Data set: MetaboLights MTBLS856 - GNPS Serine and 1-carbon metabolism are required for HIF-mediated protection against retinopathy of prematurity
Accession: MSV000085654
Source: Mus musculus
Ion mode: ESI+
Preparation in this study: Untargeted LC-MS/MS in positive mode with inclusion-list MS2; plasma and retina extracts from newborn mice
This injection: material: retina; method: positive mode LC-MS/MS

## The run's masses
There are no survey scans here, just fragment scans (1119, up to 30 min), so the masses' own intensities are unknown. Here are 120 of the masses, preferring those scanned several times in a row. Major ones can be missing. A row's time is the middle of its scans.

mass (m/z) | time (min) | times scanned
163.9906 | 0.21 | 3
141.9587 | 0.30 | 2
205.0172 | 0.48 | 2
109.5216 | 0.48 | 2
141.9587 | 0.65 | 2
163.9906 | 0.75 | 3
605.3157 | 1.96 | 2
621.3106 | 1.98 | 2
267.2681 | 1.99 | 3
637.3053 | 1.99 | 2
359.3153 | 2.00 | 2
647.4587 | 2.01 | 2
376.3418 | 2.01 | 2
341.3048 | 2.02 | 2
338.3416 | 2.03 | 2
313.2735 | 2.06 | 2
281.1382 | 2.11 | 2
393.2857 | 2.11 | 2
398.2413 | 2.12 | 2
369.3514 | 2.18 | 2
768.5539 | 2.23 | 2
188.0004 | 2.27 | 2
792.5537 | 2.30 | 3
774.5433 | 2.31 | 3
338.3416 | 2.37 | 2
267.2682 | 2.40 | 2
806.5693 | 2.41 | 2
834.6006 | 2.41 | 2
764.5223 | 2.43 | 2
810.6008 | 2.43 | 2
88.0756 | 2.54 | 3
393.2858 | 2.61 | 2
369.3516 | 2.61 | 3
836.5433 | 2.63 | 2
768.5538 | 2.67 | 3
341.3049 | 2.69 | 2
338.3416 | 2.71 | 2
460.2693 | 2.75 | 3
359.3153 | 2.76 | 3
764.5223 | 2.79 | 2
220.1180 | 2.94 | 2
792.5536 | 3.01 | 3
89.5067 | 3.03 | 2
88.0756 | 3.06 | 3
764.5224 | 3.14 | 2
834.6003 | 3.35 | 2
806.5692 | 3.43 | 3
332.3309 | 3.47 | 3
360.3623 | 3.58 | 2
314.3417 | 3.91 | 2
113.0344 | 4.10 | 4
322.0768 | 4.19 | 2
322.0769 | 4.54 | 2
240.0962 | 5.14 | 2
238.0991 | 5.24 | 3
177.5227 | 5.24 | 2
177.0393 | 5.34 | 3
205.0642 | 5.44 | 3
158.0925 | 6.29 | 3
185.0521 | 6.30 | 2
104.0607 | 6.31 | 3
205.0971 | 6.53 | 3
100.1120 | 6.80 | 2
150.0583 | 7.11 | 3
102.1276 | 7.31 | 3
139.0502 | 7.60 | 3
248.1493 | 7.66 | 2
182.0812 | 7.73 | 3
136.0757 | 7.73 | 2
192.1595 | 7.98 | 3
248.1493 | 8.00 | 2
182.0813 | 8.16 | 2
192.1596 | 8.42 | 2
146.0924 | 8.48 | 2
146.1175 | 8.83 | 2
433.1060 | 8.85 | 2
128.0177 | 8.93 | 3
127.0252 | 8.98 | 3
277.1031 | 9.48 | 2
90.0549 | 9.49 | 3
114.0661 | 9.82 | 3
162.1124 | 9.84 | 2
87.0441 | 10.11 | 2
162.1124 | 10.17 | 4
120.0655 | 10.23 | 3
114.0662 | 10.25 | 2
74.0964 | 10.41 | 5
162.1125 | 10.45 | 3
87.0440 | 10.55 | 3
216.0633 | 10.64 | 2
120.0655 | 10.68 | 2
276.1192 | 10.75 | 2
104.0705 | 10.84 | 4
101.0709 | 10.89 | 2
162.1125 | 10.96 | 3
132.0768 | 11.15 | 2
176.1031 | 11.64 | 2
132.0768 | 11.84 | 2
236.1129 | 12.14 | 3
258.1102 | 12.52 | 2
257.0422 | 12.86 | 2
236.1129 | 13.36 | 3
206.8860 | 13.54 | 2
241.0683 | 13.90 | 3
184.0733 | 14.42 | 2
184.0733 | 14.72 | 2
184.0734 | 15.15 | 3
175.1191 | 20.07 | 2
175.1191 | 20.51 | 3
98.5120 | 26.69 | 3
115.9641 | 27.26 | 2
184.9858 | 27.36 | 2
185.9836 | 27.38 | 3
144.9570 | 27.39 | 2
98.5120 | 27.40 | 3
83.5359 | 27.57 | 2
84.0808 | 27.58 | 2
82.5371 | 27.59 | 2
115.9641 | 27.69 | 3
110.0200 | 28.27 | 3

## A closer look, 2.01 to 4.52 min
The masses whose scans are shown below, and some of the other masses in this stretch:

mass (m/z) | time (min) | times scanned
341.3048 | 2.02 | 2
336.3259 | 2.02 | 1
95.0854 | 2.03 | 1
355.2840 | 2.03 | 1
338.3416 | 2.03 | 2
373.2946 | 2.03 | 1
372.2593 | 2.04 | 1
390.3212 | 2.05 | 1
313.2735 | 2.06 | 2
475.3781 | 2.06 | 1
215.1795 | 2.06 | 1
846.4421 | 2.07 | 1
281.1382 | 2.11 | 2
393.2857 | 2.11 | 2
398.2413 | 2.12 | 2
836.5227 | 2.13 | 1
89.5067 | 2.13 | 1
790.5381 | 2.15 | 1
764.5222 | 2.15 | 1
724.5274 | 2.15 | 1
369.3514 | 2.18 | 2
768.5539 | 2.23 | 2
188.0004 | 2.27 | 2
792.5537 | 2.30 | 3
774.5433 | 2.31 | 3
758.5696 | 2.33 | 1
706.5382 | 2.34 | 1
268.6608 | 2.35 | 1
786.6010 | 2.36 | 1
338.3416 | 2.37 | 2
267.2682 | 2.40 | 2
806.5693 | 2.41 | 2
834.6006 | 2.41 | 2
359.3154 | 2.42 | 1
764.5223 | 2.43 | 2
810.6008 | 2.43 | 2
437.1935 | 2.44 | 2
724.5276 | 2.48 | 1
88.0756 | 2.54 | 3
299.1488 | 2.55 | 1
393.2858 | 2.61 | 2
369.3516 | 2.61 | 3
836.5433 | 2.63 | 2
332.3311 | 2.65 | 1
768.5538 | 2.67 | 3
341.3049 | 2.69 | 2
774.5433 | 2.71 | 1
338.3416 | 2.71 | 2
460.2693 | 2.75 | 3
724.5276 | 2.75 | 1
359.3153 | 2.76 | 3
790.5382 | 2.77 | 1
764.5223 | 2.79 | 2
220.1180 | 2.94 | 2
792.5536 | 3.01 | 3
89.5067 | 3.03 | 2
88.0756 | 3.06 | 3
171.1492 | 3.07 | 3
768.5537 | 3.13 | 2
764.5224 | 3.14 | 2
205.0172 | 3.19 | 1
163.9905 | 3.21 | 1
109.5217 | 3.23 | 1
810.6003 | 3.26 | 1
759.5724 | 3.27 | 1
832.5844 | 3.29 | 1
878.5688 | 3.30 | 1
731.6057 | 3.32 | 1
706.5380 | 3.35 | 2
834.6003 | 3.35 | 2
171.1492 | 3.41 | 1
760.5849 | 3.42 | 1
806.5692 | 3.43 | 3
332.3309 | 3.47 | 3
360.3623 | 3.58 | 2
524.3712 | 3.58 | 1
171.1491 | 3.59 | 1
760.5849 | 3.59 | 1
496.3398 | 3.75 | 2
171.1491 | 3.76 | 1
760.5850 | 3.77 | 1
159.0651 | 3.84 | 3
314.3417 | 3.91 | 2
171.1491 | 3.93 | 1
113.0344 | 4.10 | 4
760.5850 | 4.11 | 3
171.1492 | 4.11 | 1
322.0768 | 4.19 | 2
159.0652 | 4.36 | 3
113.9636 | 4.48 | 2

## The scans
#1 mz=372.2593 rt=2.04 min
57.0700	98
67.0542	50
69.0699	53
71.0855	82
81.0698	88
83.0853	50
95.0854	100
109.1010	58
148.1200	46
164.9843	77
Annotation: By mass alone: 109.1010 C8H13+, 95.0854 C7H11+, 83.0853 C6H11+, 81.0698 C6H9+, 71.0855 C5H11+, 69.0699 C5H9+, 67.0542 C5H7+, 57.0700 C4H9+.

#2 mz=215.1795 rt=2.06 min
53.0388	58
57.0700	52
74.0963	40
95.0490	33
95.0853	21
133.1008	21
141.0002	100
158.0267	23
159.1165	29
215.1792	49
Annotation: Best ion formula, uncertain: C16H23+.
Peak assignments:
215.1792 precursor
159.1165 C12H15+ loss of C4H8
133.1008 C10H13+ loss of C6H10
95.0853 C7H11+
57.0700 C4H9+
53.0388 C4H5+

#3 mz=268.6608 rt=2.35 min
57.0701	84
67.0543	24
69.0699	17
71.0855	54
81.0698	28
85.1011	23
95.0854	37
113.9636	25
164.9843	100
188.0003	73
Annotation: By mass alone: 67.0543 C5H7+, 57.0701 C4H9+.

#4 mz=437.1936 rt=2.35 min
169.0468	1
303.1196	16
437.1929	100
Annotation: Tentatively Dimethyldibenzylidene sorbitol, Cc1ccc(C2OC3COC(c4ccc(C)c(C)c4)OC3C(C(O)CO)O2)cc1C or a related isomer (C24H30O6, [M+Na]+). This scan alone may not settle the call.
Peak assignments:
437.1929 precursor
303.1196 C15H20NaO5+
169.0468 C6H10NaO4+
Candidates for C24H30O6 [M+Na]+, with the chance of each:
Dimethyldibenzylidene sorbitol, Cc1ccc(C2OC3COC(c4ccc(C)c(C)c4)OC3C(C(O)CO)O2)cc1C (0.32)
CCc1ccc(C2OC3COC(c4ccc(CC)cc4)OC3C(C(O)CO)O2)cc1 (0.12)
Cc1ccc(C2OC3COC(c4ccc(C)cc4C)OC3C(C(O)CO)O2)c(C)c1 (0.03)
other (0.53)

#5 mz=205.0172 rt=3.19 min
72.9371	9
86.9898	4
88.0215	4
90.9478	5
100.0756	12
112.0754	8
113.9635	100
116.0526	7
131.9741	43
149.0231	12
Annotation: Likely inorganic or metal-containing ion.

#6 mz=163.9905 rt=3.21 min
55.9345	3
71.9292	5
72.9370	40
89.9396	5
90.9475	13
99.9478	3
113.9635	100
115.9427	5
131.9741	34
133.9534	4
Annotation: Likely inorganic or metal-containing ion.

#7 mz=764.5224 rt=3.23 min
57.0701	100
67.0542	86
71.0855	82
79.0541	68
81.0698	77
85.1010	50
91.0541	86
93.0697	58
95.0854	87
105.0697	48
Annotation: [M+H]+ of PE 38:6, C43H74NO8P.
Peak assignments:
105.0697 C8H9+
95.0854 C7H11+
93.0697 C7H9+
91.0541 C7H7+
85.1010 C6H13+
81.0698 C6H9+
79.0541 C6H7+
71.0855 C5H11+
67.0542 C5H7+
57.0701 C4H9+

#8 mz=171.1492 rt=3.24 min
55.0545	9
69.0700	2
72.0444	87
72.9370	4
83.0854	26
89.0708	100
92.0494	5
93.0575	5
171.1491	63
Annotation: C9H19N2O+; most likely C9H18N2O as [M+H]+. No structure assigned.
Peak assignments:
171.1491 precursor
92.0494 C6H6N+
89.0708 C3H9N2O+ loss of C6H10
83.0854 C6H11+ loss of C3H8N2O
72.0444 C3H6NO+ loss of C6H13N
55.0545 C4H7+
Candidates for C9H18N2O [M+H]+, with the chance of each:
3-Cyclohexyl-1,1-dimethylurea, CN(C)C(=O)NC1CCCCC1 (0.28)
other (0.72)

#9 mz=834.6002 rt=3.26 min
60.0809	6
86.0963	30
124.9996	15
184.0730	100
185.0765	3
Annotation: Level 3: PC 40:6 | C48H84NO8P | [M+H]+.
Peak assignments:
184.0730 C5H15NO4P+
124.9996 C2H6O4P+
86.0963 C5H12N+
60.0809 C3H10N+

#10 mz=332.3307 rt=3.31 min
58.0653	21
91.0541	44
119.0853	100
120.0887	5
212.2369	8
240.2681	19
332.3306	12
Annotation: Best ion formula, uncertain: C23H42N+.
Peak assignments:
332.3306 precursor
240.2681 C16H34N+ loss of C7H8
212.2369 C14H30N+
119.0853 C9H11+
91.0541 C7H7+
58.0653 C3H8N+
Candidates for C23H42N [M]+, with the chance of each:
dodecyl-[(4-ethylphenyl)methyl]-dimethylazanium, CCCCCCCCCCCC[N+](C)(C)Cc1ccc(CC)cc1 (0.27)
Benzyl-dimethyl-tetradecylammonium, CCCCCCCCCCCCCC[N+](C)(C)Cc1ccccc1 (0.08)
dodecyl-dimethyl-(1-phenylpropan-2-yl)azanium, CCCCCCCCCCCC[N+](C)(C)C(C)Cc1ccccc1 (0.06)
other (0.59)

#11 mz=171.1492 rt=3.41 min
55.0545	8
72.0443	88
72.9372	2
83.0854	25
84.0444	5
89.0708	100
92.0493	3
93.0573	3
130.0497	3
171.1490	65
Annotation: C9H19N2O+; most likely C9H18N2O as [M+H]+. No structure assigned.
Peak assignments:
171.1490 precursor
89.0708 C3H9N2O+ loss of C6H10
84.0444 C4H6NO+ loss of C5H13N
83.0854 C6H11+ loss of C3H8N2O
72.0443 C3H6NO+ loss of C6H13N
55.0545 C4H7+
Candidates for C9H18N2O [M+H]+, with the chance of each:
3-Cyclohexyl-1,1-dimethylurea, CN(C)C(=O)NC1CCCCC1 (0.28)
other (0.72)

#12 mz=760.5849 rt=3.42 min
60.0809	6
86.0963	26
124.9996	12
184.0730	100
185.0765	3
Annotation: Lipid: PC 34:1 (C42H82NO8P, [M+H]+).
Peak assignments:
184.0730 C5H15NO4P+
124.9996 C2H6O4P+
86.0963 C5H12N+
60.0809 C3H10N+

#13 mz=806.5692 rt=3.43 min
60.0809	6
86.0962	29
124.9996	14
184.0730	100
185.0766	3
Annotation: Fragments are those of a phosphatidylcholine. Mass fits PC 38:6, C46H80NO8P, as [M+H]+. Only the total of carbons and double bonds is known.
Peak assignments:
184.0730 C5H15NO4P+
124.9996 C2H6O4P+
86.0962 C5H12N+
60.0809 C3H10N+

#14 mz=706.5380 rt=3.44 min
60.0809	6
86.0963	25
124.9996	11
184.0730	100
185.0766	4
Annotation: Lipid: PC 30:0 (C38H76NO8P, [M+H]+).
Peak assignments:
184.0730 C5H15NO4P+
124.9996 C2H6O4P+
86.0963 C5H12N+
60.0809 C3H10N+

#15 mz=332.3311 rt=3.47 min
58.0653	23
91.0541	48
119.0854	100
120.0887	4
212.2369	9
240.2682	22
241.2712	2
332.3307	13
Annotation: Best ion formula, uncertain: C23H42N+.
Peak assignments:
332.3307 precursor
240.2682 C16H34N+ loss of C7H8
212.2369 C14H30N+
119.0854 C9H11+
91.0541 C7H7+
58.0653 C3H8N+

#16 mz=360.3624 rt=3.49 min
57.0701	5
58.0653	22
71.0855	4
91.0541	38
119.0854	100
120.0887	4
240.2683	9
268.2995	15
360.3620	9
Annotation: C25H46N+; most likely C25H46N as [M]+. No structure assigned. Class: Benzene and substituted derivatives.
Peak assignments:
360.3620 precursor
268.2995 C18H38N+ loss of C7H8
240.2683 C16H34N+
119.0854 C9H11+
91.0541 C7H7+
58.0653 C3H8N+
57.0701 C4H9+
Candidates for C25H46N [M]+, with the chance of each:
(4-ethylphenyl)methyl-dimethyl-tetradecylazanium, CCCCCCCCCCCCCC[N+](C)(C)Cc1ccc(CC)cc1 (0.49)
Cetalkonium, CCCCCCCCCCCCCCCC[N+](C)(C)Cc1ccccc1 (0.13)
other (0.38)

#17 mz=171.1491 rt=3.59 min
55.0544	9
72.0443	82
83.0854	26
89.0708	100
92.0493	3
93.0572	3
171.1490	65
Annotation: C9H19N2O+; most likely C9H18N2O as [M+H]+. No structure assigned.
Peak assignments:
171.1490 precursor
89.0708 C3H9N2O+ loss of C6H10
83.0854 C6H11+ loss of C3H8N2O
72.0443 C3H6NO+ loss of C6H13N
55.0544 C4H7+
Candidates for C9H18N2O [M+H]+, with the chance of each:
3-Cyclohexyl-1,1-dimethylurea, CN(C)C(=O)NC1CCCCC1 (0.28)
other (0.72)

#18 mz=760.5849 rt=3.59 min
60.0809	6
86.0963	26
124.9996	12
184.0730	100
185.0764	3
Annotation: [M+H]+ of PC 34:1, C42H82NO8P (rule-based lipid annotation).
Peak assignments:
184.0730 C5H15NO4P+
124.9996 C2H6O4P+
86.0963 C5H12N+
60.0809 C3H10N+

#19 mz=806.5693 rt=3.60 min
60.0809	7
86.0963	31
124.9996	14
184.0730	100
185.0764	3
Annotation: phosphatidylcholine; PC 38:6; C46H80NO8P; [M+H]+. Sum composition; the individual chains are not resolved.
Peak assignments:
184.0730 C5H15NO4P+
124.9996 C2H6O4P+
86.0963 C5H12N+
60.0809 C3H10N+

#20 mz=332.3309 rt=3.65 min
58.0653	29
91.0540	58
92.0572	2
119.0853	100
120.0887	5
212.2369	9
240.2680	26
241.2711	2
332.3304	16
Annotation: Best ion formula, uncertain: C23H42N+.
Peak assignments:
332.3304 precursor
240.2680 C16H34N+ loss of C7H8
212.2369 C14H30N+
119.0853 C9H11+
91.0540 C7H7+
58.0653 C3H8N+

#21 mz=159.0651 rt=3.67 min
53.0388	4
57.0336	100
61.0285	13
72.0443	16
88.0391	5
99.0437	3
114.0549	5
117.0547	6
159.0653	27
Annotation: The ion is C7H11O4+.
Peak assignments:
159.0653 precursor
117.0547 C5H9O3+ loss of C2H2O
61.0285 C2H5O2+ loss of C5H6O2
57.0336 C3H5O+

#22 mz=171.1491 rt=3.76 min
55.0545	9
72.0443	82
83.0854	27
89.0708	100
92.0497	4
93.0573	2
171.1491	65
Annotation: C9H19N2O+; most likely C9H18N2O as [M+H]+. No structure assigned.
Peak assignments:
171.1491 precursor
89.0708 C3H9N2O+ loss of C6H10
83.0854 C6H11+ loss of C3H8N2O
72.0443 C3H6NO+ loss of C6H13N
55.0545 C4H7+
Candidates for C9H18N2O [M+H]+, with the chance of each:
3-Cyclohexyl-1,1-dimethylurea, CN(C)C(=O)NC1CCCCC1 (0.28)
other (0.72)

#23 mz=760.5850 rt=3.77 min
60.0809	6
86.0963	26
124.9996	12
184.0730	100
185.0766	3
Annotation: phosphatidylcholine; PC 34:1; C42H82NO8P; [M+H]+.
Peak assignments:
184.0730 C5H15NO4P+
124.9996 C2H6O4P+
86.0963 C5H12N+
60.0809 C3H10N+

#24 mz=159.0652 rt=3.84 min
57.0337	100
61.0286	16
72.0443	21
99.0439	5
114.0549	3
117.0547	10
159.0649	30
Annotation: The ion is C7H11O4+.
Peak assignments:
159.0649 precursor
117.0547 C5H9O3+ loss of C2H2O
99.0439 C5H7O2+ loss of C2H4O2
61.0286 C2H5O2+ loss of C5H6O2
57.0337 C3H5O+

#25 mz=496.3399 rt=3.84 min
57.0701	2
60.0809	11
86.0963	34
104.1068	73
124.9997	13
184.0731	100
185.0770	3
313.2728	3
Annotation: Level 3: LPC 16:0 | C24H50NO7P | [M+H]+.
Peak assignments:
184.0731 C5H15NO4P+
124.9997 C2H6O4P+
104.1068 C5H14NO+
86.0963 C5H12N+
60.0809 C3H10N+

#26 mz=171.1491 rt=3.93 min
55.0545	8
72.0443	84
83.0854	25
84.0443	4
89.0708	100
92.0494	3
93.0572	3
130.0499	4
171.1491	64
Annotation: C9H19N2O+; most likely C9H18N2O as [M+H]+. No structure assigned.
Peak assignments:
171.1491 precursor
89.0708 C3H9N2O+ loss of C6H10
84.0443 C4H6NO+ loss of C5H13N
83.0854 C6H11+ loss of C3H8N2O
72.0443 C3H6NO+ loss of C6H13N
55.0545 C4H7+
Candidates for C9H18N2O [M+H]+, with the chance of each:
3-Cyclohexyl-1,1-dimethylurea, CN(C)C(=O)NC1CCCCC1 (0.28)
other (0.72)

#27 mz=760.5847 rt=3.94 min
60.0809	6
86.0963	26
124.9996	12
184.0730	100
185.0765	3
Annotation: phosphatidylcholine; PC 34:1; C42H82NO8P; [M+H]+.
Peak assignments:
184.0730 C5H15NO4P+
124.9996 C2H6O4P+
86.0963 C5H12N+
60.0809 C3H10N+

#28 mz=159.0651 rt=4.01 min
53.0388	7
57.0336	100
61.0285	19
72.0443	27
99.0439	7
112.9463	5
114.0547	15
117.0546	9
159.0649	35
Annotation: The ion is C7H11O4+.
Peak assignments:
159.0649 precursor
117.0546 C5H9O3+ loss of C2H2O
99.0439 C5H7O2+ loss of C2H4O2
61.0285 C2H5O2+ loss of C5H6O2
57.0336 C3H5O+
53.0388 C4H5+

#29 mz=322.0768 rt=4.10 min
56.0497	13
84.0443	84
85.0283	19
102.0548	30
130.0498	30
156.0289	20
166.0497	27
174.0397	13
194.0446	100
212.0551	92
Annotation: C11H16NO10+; most likely C11H15NO10 as [M+H]+. No structure assigned. Class: Carboxylic acids and derivatives.
Peak assignments:
212.0551 C9H10NO5+
194.0446 C9H8NO4+
174.0397 C6H8NO5+
166.0497 C8H8NO3+
156.0289 C6H6NO4+
130.0498 C5H8NO3+
102.0548 C4H8NO2+
85.0283 C4H5O2+
84.0443 C4H6NO+
56.0497 C3H6N+

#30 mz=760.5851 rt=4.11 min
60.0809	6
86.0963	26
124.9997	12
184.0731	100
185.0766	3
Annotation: Lipid: PC 34:1 (C42H82NO8P, [M+H]+).
Peak assignments:
184.0731 C5H15NO4P+
124.9997 C2H6O4P+
86.0963 C5H12N+
60.0809 C3H10N+

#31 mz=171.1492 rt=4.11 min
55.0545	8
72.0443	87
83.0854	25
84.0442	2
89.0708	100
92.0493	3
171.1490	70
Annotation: C9H19N2O+; most likely C9H18N2O as [M+H]+. No structure assigned.
Peak assignments:
171.1490 precursor
89.0708 C3H9N2O+ loss of C6H10
83.0854 C6H11+ loss of C3H8N2O
72.0443 C3H6NO+ loss of C6H13N
55.0545 C4H7+
Candidates for C9H18N2O [M+H]+, with the chance of each:
3-Cyclohexyl-1,1-dimethylurea, CN(C)C(=O)NC1CCCCC1 (0.28)
other (0.72)

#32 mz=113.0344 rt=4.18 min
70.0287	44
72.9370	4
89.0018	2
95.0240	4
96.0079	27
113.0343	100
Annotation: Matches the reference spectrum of Uracil. Formula C4H4N2O2, ion [M+H]+, structure O=c1cc[nH]c(=O)[nH]1. (Organoheterocyclic compounds > Diazines).
Peak assignments:
113.0343 precursor
96.0079 C4H2NO2+ loss of NH3
95.0240 C4H3N2O+ loss of H2O
70.0287 C3H4NO+ loss of HNCO

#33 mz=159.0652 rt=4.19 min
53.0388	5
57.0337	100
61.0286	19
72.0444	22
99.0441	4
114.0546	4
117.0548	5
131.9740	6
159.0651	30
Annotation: The ion is C7H11O4+.
Peak assignments:
159.0651 precursor
117.0548 C5H9O3+ loss of C2H2O
99.0441 C5H7O2+ loss of C2H4O2
61.0286 C2H5O2+ loss of C5H6O2
57.0337 C3H5O+
53.0388 C4H5+

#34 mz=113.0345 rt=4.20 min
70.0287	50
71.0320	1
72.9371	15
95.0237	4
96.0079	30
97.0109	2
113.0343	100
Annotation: C4H4N2O2, seen as [M+H]+. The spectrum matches Uracil, c1(=O)cc[nH]c(=O)[nH]1 (MSI level 2). Compound class: Organoheterocyclic compounds / Diazines.
Peak assignments:
113.0343 precursor
96.0079 C4H2NO2+ loss of NH3
95.0237 C4H3N2O+ loss of H2O
70.0287 C3H4NO+ loss of HNCO

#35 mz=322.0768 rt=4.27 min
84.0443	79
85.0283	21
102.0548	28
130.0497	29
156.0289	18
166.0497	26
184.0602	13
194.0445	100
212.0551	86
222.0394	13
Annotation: C11H16NO10+; most likely C11H15NO10 as [M+H]+. No structure assigned. Class: Carboxylic acids and derivatives.
Peak assignments:
222.0394 C10H8NO5+
212.0551 C9H10NO5+
194.0445 C9H8NO4+
184.0602 C8H10NO4+
166.0497 C8H8NO3+
156.0289 C6H6NO4+
130.0497 C5H8NO3+
102.0548 C4H8NO2+
85.0283 C4H5O2+
84.0443 C4H6NO+

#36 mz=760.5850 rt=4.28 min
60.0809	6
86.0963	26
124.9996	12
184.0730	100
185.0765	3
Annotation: Level 3: PC 34:1 | C42H82NO8P | [M+H]+. Sum composition; the individual chains are not resolved.
Peak assignments:
184.0730 C5H15NO4P+
124.9996 C2H6O4P+
86.0963 C5H12N+
60.0809 C3H10N+

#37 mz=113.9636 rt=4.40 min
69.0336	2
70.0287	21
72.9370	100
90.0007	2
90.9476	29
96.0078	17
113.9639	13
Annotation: Likely iron adduct ion: FeC2H4NO+.

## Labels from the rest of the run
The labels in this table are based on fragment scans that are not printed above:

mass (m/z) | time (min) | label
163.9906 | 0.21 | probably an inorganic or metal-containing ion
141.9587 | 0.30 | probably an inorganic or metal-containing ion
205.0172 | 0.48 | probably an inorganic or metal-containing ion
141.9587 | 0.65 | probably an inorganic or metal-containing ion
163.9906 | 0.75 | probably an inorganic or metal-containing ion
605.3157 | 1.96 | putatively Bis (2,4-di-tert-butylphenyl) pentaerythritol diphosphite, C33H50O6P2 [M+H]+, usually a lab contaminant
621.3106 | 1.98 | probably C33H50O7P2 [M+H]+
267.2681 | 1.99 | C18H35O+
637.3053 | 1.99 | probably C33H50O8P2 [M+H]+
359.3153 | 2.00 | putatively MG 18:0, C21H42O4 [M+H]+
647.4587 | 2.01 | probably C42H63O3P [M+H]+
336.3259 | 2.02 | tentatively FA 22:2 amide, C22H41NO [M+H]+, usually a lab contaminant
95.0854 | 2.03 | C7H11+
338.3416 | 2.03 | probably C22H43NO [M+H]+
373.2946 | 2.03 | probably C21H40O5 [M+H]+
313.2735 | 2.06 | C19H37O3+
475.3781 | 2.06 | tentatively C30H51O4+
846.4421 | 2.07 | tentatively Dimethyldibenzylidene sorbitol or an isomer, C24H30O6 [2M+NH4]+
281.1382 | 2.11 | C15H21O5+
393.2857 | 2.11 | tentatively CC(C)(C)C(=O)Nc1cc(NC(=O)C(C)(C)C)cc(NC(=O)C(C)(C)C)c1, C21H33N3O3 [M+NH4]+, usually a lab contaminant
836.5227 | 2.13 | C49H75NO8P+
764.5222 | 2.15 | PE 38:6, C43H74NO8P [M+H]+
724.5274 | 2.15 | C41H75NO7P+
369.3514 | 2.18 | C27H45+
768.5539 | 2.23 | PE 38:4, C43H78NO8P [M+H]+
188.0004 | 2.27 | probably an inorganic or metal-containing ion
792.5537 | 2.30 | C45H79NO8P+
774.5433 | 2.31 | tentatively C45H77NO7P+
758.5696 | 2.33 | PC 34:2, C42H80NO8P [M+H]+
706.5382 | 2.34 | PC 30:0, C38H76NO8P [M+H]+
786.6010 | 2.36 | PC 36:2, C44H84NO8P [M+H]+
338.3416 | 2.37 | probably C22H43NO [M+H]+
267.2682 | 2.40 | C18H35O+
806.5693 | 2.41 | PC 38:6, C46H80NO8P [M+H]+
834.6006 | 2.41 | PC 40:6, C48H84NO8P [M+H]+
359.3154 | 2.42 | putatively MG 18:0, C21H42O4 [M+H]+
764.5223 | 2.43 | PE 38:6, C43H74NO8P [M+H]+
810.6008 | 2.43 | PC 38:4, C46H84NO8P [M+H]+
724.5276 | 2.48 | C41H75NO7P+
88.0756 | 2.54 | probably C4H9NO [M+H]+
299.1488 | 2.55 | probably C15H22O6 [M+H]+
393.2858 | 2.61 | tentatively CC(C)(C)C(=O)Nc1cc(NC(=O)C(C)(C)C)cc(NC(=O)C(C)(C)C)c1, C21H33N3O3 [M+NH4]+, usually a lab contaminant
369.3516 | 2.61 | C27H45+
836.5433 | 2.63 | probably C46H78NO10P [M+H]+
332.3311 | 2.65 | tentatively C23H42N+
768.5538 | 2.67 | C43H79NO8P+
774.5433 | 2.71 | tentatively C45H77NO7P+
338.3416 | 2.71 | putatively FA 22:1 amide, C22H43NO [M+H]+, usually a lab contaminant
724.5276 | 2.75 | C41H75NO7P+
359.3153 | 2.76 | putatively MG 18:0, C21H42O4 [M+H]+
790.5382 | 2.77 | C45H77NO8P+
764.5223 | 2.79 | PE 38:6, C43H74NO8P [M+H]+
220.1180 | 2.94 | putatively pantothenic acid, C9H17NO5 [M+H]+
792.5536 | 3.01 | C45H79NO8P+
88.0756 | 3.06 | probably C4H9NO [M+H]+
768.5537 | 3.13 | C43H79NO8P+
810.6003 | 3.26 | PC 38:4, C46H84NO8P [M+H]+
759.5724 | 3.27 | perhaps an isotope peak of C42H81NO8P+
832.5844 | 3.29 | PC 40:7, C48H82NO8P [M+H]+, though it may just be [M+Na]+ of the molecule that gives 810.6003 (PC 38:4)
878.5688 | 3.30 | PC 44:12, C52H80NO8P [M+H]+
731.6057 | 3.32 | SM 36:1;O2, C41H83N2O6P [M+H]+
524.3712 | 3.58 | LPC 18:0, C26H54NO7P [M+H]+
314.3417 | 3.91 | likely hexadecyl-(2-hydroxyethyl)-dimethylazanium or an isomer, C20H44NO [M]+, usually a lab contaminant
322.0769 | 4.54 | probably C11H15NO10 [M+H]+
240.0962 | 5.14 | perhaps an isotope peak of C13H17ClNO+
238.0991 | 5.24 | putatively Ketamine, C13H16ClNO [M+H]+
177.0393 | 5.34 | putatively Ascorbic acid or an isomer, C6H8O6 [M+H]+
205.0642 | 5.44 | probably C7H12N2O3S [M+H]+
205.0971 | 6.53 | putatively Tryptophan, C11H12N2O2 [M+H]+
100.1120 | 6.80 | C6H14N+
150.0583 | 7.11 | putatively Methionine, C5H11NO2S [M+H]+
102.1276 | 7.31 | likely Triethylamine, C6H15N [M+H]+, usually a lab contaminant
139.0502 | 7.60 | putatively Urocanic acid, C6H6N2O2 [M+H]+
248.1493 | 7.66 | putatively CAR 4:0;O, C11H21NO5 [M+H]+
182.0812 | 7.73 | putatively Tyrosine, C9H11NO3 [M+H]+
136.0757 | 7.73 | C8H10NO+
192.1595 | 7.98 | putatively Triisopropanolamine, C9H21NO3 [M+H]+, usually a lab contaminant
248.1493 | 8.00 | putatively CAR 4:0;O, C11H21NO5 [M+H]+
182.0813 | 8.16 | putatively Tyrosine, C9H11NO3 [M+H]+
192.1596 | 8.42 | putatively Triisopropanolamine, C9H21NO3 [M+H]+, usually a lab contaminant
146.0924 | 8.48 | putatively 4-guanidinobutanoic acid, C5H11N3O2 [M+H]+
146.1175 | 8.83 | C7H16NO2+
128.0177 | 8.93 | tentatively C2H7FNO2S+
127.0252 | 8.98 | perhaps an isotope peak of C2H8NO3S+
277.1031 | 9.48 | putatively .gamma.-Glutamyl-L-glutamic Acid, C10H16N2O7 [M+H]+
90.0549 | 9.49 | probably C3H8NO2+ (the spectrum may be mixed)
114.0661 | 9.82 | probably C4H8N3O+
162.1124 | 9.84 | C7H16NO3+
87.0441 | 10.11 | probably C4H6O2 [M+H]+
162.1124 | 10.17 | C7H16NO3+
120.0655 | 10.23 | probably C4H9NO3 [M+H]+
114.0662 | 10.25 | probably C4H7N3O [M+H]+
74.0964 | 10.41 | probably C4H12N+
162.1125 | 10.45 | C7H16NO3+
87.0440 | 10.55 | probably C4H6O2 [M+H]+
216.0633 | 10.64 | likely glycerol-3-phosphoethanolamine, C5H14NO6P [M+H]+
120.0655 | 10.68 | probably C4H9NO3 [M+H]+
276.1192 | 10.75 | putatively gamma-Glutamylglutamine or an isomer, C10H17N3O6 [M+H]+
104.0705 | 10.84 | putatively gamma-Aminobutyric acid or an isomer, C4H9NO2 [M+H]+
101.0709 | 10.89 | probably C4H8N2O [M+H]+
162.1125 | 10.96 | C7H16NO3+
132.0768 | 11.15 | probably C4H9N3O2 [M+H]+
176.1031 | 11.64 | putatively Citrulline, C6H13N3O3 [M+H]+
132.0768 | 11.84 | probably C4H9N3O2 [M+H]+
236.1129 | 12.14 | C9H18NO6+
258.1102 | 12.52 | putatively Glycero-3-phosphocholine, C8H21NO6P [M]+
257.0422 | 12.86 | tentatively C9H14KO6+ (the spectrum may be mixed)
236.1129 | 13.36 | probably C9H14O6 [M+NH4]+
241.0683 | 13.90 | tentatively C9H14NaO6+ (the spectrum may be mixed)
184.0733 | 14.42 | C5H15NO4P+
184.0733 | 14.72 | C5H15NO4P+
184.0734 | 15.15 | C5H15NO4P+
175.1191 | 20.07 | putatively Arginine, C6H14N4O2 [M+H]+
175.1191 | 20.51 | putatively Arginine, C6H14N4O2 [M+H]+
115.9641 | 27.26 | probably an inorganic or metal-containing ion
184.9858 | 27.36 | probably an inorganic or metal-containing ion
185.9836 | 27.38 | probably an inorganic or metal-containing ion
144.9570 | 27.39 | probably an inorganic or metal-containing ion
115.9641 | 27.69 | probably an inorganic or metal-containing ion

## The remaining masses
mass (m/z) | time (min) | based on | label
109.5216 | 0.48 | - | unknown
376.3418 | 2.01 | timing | probably [M+NH4]+ of the molecule that gives 359.3153 (putatively MG 18:0)
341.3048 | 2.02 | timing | probably [M+H-H2O]+ of the molecule that gives 359.3153 (putatively MG 18:0)
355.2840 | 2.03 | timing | probably [M+H-H2O]+ of the molecule that gives 373.2946 (C21H40O5)
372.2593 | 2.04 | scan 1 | unknown
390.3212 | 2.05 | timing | probably [M+NH4]+ of the molecule that gives 373.2946 (C21H40O5)
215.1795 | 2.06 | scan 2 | tentatively C16H23+
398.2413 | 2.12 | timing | probably [M+Na]+ of the molecule that gives 393.2857 (C21H33N3O3), usually a lab contaminant
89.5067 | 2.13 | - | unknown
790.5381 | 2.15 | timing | probably [M+Na]+ of the molecule that gives 768.5539 (PE 38:4)
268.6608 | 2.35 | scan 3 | unknown
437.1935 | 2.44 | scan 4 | tentatively Dimethyldibenzylidene sorbitol or an isomer, C24H30O6 [M+Na]+
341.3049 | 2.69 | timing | probably [M+H-H2O]+ of the molecule that gives 359.3153 (putatively MG 18:0)
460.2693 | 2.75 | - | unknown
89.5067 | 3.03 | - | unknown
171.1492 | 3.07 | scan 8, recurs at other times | probably C9H18N2O [M+H]+ (perhaps background, or a peak's tail)
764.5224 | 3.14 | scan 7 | PE 38:6, C43H74NO8P [M+H]+
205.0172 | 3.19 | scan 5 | probably an inorganic or metal-containing ion
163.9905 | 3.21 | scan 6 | probably an inorganic or metal-containing ion
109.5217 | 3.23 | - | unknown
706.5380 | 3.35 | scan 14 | PC 30:0, C38H76NO8P [M+H]+
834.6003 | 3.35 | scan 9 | PC 40:6, C48H84NO8P [M+H]+
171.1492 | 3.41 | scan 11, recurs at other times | probably C9H18N2O [M+H]+ (perhaps background, or a peak's tail)
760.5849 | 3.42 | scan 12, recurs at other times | PC 34:1, C42H82NO8P [M+H]+ (perhaps background, or a peak's tail)
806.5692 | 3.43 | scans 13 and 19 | PC 38:6, C46H80NO8P [M+H]+
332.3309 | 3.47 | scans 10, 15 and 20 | tentatively C23H42N+
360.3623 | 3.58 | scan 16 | probably C25H46N [M]+
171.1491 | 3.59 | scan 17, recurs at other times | probably C9H18N2O [M+H]+ (perhaps background, or a peak's tail)
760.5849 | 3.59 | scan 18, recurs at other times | PC 34:1, C42H82NO8P [M+H]+ (perhaps background, or a peak's tail)
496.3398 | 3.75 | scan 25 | LPC 16:0, C24H50NO7P [M+H]+
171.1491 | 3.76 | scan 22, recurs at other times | probably C9H18N2O [M+H]+ (perhaps background, or a peak's tail)
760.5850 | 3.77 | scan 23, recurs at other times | PC 34:1, C42H82NO8P [M+H]+ (perhaps background, or a peak's tail)
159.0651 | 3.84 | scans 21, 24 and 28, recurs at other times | C7H11O4+ (perhaps background, or a peak's tail)
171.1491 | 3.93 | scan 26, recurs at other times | probably C9H18N2O [M+H]+ (perhaps background, or a peak's tail)
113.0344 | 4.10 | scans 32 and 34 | putatively Uracil, C4H4N2O2 [M+H]+
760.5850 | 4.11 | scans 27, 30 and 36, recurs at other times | PC 34:1, C42H82NO8P [M+H]+ (perhaps background, or a peak's tail)
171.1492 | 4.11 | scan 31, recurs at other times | probably C9H18N2O [M+H]+ (perhaps background, or a peak's tail)
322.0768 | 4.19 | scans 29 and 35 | probably C11H15NO10 [M+H]+
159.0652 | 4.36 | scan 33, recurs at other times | C7H11O4+ (perhaps background, or a peak's tail)
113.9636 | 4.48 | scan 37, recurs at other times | probably an iron adduct ion (perhaps background, or a peak's tail)
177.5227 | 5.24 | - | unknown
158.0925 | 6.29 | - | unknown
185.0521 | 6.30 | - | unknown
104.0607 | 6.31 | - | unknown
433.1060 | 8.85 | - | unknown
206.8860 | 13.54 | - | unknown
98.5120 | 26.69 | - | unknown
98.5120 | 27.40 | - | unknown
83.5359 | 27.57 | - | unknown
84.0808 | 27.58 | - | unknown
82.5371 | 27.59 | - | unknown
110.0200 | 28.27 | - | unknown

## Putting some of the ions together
- At 2.00 min, 3 masses probably come from one molecule, putatively MG 18:0 (C21H42O4): 359.3153 [M+H]+, 376.3418 [M+NH4]+ and 341.3048 [M+H-H2O]+.
- At 2.03 min, 3 masses probably come from one molecule, C21H40O5: 373.2946 [M+H]+, 390.3212 [M+NH4]+ and 355.2840 [M+H-H2O]+.
- At 2.11 min, 2 masses probably come from one molecule, tentatively CC(C)(C)C(=O)Nc1cc(NC(=O)C(C)(C)C)cc(NC(=O)C(C)(C)C)c1 (C21H33N3O3), usually a lab contaminant: 393.2857 [M+NH4]+ and 398.2413 [M+Na]+.
- At 2.23 min, 2 masses probably come from one molecule, PE 38:4 (C43H78NO8P): 768.5539 [M+H]+ and 790.5381 [M+Na]+.
- At 2.76 min, 2 masses probably come from one molecule, putatively MG 18:0 (C21H42O4): 359.3153 [M+H]+ and 341.3049 [M+H-H2O]+.